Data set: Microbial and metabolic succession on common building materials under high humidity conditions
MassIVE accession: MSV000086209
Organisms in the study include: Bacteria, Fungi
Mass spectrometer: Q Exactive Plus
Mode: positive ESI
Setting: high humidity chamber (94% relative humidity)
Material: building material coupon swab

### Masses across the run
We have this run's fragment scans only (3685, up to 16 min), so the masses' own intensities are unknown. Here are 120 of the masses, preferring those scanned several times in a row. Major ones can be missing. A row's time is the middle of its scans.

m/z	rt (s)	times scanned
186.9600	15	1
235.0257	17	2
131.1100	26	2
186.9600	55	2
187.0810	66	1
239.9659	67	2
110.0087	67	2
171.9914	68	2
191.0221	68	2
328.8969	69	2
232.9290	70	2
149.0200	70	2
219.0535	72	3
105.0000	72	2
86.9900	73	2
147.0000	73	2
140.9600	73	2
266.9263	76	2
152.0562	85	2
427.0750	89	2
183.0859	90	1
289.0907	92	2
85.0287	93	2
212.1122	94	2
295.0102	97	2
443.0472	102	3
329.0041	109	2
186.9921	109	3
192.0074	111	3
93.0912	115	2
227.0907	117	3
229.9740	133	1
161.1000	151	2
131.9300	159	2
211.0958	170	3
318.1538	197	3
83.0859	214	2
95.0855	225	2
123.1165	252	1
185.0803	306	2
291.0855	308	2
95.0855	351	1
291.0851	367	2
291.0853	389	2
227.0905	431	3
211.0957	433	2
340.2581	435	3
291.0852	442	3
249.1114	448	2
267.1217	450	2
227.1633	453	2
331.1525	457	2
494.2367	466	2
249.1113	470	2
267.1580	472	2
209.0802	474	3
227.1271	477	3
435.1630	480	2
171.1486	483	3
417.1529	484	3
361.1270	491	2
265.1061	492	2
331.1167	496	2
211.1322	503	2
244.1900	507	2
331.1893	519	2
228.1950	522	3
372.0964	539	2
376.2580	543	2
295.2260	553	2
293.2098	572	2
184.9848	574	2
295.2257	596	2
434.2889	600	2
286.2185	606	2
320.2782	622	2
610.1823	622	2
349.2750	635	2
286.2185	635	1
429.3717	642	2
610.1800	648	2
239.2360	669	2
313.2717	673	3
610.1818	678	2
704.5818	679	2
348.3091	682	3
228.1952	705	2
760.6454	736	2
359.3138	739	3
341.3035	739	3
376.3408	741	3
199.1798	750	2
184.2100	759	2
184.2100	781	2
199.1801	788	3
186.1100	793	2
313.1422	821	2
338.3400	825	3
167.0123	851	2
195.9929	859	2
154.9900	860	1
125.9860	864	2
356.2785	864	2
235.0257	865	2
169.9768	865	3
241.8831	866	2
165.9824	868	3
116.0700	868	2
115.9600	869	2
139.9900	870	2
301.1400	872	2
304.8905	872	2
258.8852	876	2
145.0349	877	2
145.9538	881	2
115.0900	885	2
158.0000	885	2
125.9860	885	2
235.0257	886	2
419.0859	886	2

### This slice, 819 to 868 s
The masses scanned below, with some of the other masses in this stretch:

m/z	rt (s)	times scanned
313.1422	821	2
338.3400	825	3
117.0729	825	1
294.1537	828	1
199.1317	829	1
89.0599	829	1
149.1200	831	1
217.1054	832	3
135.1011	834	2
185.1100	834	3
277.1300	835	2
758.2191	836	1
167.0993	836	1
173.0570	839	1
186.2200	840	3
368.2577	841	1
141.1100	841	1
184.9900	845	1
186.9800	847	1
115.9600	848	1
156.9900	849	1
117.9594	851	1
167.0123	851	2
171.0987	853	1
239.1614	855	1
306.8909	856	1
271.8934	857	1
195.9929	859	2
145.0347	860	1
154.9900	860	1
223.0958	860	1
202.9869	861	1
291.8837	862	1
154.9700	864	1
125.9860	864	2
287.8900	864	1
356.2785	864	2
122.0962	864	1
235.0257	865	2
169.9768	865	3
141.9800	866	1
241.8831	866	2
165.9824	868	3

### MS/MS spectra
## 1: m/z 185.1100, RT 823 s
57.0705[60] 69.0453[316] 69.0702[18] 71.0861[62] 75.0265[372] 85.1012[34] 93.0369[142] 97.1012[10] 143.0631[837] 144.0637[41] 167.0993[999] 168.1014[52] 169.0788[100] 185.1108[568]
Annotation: Losses from the precursor: H2O to 167.0993, C3H6 to 143.0631. Small ions: 71.0861 C5H11+, 69.0453 C3H5N2+, 57.0705 C4H9+.

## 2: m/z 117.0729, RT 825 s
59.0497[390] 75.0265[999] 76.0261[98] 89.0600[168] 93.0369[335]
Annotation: Ion formula probably C6H13S+. A better scan would help confirm this. Confidence 0.90.
Annotated peaks:
- 75.0265 C3H7S+ (C3H6 lost)

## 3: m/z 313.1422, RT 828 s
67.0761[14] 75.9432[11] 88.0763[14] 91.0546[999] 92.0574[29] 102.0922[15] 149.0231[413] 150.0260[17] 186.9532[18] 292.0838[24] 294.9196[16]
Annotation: [M+H]+ of C19H20O4; a weak lead is Benzyl butyl phthalate, CCCCOC(=O)c1ccccc1C(=O)OCc1ccccc1 or something close to it. Confidence 0.54. Likely class: Benzene and substituted derivatives.
Annotated peaks:
- 91.0546 C7H7+
- 149.0231 C8H5O3+

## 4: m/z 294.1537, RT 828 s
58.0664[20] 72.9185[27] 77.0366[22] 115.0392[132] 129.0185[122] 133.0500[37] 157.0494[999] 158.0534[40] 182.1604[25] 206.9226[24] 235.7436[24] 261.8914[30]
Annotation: Likely Triethyl citrate, CCOC(=O)CC(O)(CC(=O)OCC)C(=O)OCC (C12H20O7, [M+NH4]+). Confidence 0.87. Likely class: Carboxylic acids and derivatives.
Annotated peaks:
- 115.0392 C5H7O3+
- 129.0185 C5H5O4+
- 157.0494 C7H9O4+
Chance of each structure for C12H20O7 [M+NH4]+:
- Triethyl citrate, CCOC(=O)CC(O)(CC(=O)OCC)C(=O)OCC 0.87
- none of these 0.13

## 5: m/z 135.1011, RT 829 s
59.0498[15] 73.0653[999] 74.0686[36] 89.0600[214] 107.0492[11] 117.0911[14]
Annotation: Likely 2-(2-Ethoxyethoxy)ethanol, CCOCCOCCO (C6H14O3, [M+H]+). Confidence 0.80. Likely class: Organooxygen compounds.
Annotated peaks:
- 73.0653 C4H9O+ from *CCOCC
- 89.0600 C4H9O2+ (C2H6O lost)
Chance of each structure for C6H14O3 [M+H]+:
- 2-(2-Ethoxyethoxy)ethanol, CCOCCOCCO 0.80
- none of these 0.20

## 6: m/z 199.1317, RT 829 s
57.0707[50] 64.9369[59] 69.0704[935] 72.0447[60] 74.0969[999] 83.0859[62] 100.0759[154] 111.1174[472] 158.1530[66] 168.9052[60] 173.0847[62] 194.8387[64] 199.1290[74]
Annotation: Ion formula probably C11H19O3+. A better scan would help confirm this. Confidence 0.87.
Annotated peaks:
- 57.0707 C4H9+
- 69.0704 C5H9+
- 83.0859 C6H11+
- 111.1174 C8H15+ (C3H4O3 lost)

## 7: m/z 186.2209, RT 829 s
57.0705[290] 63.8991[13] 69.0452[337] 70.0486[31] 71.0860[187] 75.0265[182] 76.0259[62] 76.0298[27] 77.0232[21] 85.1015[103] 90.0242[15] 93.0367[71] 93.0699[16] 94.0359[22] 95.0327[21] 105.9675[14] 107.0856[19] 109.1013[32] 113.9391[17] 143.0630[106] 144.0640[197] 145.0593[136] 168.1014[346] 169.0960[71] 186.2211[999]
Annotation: Ion formula C12H28N+; adduct and structure open.

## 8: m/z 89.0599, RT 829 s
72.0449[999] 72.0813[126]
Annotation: Ion formula probably C4H9O2+. May be an in-source fragment. Much of the strong signal is not assigned to this ion.

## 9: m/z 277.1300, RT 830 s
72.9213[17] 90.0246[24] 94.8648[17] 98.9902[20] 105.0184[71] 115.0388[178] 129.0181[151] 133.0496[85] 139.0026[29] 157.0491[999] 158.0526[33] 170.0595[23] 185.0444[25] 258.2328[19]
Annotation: Small ions: 115.0388 C5H7O3+, 105.0184 C3H5O4+.

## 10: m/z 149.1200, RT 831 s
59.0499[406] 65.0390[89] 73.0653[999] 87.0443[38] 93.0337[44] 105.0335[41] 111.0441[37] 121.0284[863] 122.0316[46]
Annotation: No annotation.

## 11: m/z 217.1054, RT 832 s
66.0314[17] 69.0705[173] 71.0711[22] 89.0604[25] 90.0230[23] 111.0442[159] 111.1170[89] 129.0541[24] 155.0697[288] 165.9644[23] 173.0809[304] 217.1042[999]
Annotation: Candidate ion formulas, none certain: C10H17O5+, score 0.52. The first would be C10H16O5 as [M+H]+. Under C10H17O5+: fragment formulas: 173.0809 C8H13O4+, 155.0697 C8H11O3+, 129.0541 C6H9O3+, 111.1170 C8H15+, 111.0442 C6H7O2+, 89.0604 C4H9O2+, 69.0705 C5H9+. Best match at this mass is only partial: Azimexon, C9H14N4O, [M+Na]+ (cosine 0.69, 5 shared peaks).

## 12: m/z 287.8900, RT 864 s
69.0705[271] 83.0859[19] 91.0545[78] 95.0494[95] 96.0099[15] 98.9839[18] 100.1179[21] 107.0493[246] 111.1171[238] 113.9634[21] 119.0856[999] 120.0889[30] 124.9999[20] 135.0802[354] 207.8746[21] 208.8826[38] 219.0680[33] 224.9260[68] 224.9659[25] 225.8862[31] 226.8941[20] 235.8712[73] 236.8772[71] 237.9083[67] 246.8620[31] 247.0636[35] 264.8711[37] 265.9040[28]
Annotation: Small ions: 69.0705 C5H9+.

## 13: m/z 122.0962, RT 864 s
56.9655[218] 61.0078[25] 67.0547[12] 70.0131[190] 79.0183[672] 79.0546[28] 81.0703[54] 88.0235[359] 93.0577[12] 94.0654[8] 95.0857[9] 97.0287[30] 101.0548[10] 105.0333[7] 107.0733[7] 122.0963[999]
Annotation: Ion formula C8H12N+; adduct and structure open. A better scan would help confirm this. Much of the strong signal is not assigned to this ion.

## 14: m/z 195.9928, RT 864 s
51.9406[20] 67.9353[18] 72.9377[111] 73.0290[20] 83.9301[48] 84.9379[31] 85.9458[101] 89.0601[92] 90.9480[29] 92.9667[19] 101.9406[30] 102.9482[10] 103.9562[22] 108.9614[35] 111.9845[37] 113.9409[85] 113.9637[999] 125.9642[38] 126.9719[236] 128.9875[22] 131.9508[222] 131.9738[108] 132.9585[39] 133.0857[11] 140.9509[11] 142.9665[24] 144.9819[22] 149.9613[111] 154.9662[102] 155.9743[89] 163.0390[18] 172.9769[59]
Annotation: Likely inorganic or metal-containing ion. Confidence 0.80.

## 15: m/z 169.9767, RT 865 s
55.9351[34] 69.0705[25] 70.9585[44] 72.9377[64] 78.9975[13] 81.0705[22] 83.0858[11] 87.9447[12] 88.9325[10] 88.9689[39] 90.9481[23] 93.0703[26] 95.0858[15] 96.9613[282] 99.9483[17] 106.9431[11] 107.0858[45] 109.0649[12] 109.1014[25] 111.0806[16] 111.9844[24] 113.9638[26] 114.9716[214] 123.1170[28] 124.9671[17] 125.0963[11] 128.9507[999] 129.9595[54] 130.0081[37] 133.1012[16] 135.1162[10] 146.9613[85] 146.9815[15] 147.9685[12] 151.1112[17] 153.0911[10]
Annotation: Probably not a sample metabolite as such: iron adduct ion, FeC4H6N2O2+. Confidence 0.97.

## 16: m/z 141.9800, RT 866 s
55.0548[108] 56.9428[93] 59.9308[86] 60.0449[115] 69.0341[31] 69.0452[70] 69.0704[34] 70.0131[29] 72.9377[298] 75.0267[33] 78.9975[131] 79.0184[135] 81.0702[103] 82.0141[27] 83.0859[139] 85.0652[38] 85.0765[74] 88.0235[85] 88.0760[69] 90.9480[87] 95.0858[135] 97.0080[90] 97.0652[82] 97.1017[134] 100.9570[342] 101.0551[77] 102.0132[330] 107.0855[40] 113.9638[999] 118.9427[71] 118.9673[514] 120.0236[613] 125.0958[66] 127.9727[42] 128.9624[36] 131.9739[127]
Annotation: Likely inorganic or metal-containing ion. A better scan would help confirm this. Confidence 0.71.

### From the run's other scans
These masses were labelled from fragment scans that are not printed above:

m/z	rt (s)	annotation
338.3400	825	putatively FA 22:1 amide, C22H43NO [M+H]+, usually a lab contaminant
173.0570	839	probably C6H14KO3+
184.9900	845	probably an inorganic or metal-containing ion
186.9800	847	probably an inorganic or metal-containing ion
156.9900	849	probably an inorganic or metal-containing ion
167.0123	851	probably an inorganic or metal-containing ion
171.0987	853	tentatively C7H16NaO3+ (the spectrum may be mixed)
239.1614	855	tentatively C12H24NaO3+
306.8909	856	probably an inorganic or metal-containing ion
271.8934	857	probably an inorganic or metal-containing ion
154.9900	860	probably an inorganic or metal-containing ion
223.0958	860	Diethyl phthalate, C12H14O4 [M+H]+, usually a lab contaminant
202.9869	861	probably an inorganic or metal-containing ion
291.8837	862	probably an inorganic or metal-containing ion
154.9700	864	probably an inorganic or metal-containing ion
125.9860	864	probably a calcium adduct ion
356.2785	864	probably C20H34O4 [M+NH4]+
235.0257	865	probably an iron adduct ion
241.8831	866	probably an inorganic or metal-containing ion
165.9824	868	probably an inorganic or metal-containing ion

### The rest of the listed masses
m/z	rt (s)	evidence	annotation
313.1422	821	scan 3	tentatively Benzyl butyl phthalate or an isomer, C19H20O4 [M+H]+, usually a lab contaminant
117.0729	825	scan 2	tentatively C6H13S+
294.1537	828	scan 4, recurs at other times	likely Triethyl citrate, C12H20O7 [M+NH4]+, usually a lab contaminant (perhaps background, or a peak's tail)
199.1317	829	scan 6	tentatively C11H19O3+
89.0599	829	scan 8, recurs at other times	tentatively C4H9O2+ (the spectrum may be mixed) (perhaps background, or a peak's tail)
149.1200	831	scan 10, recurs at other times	not assigned (perhaps background, or a peak's tail)
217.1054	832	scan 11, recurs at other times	not assigned (perhaps background, or a peak's tail)
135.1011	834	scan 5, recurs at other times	likely 2-(2-Ethoxyethoxy)ethanol, C6H14O3 [M+H]+, usually a lab contaminant (perhaps background, or a peak's tail)
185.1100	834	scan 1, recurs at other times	not assigned (perhaps background, or a peak's tail)
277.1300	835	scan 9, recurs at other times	not assigned (perhaps background, or a peak's tail)
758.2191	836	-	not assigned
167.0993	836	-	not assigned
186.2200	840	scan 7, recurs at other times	probably C12H28N+ (perhaps background, or a peak's tail)
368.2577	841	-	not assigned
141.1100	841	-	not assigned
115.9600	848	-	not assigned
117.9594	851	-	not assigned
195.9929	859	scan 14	probably an inorganic or metal-containing ion
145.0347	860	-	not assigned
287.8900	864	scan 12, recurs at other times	not assigned (perhaps background, or a peak's tail)
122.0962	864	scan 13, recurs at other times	probably C8H12N+ (the spectrum may be mixed) (perhaps background, or a peak's tail)
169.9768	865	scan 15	probably an iron adduct ion
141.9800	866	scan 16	probably an inorganic or metal-containing ion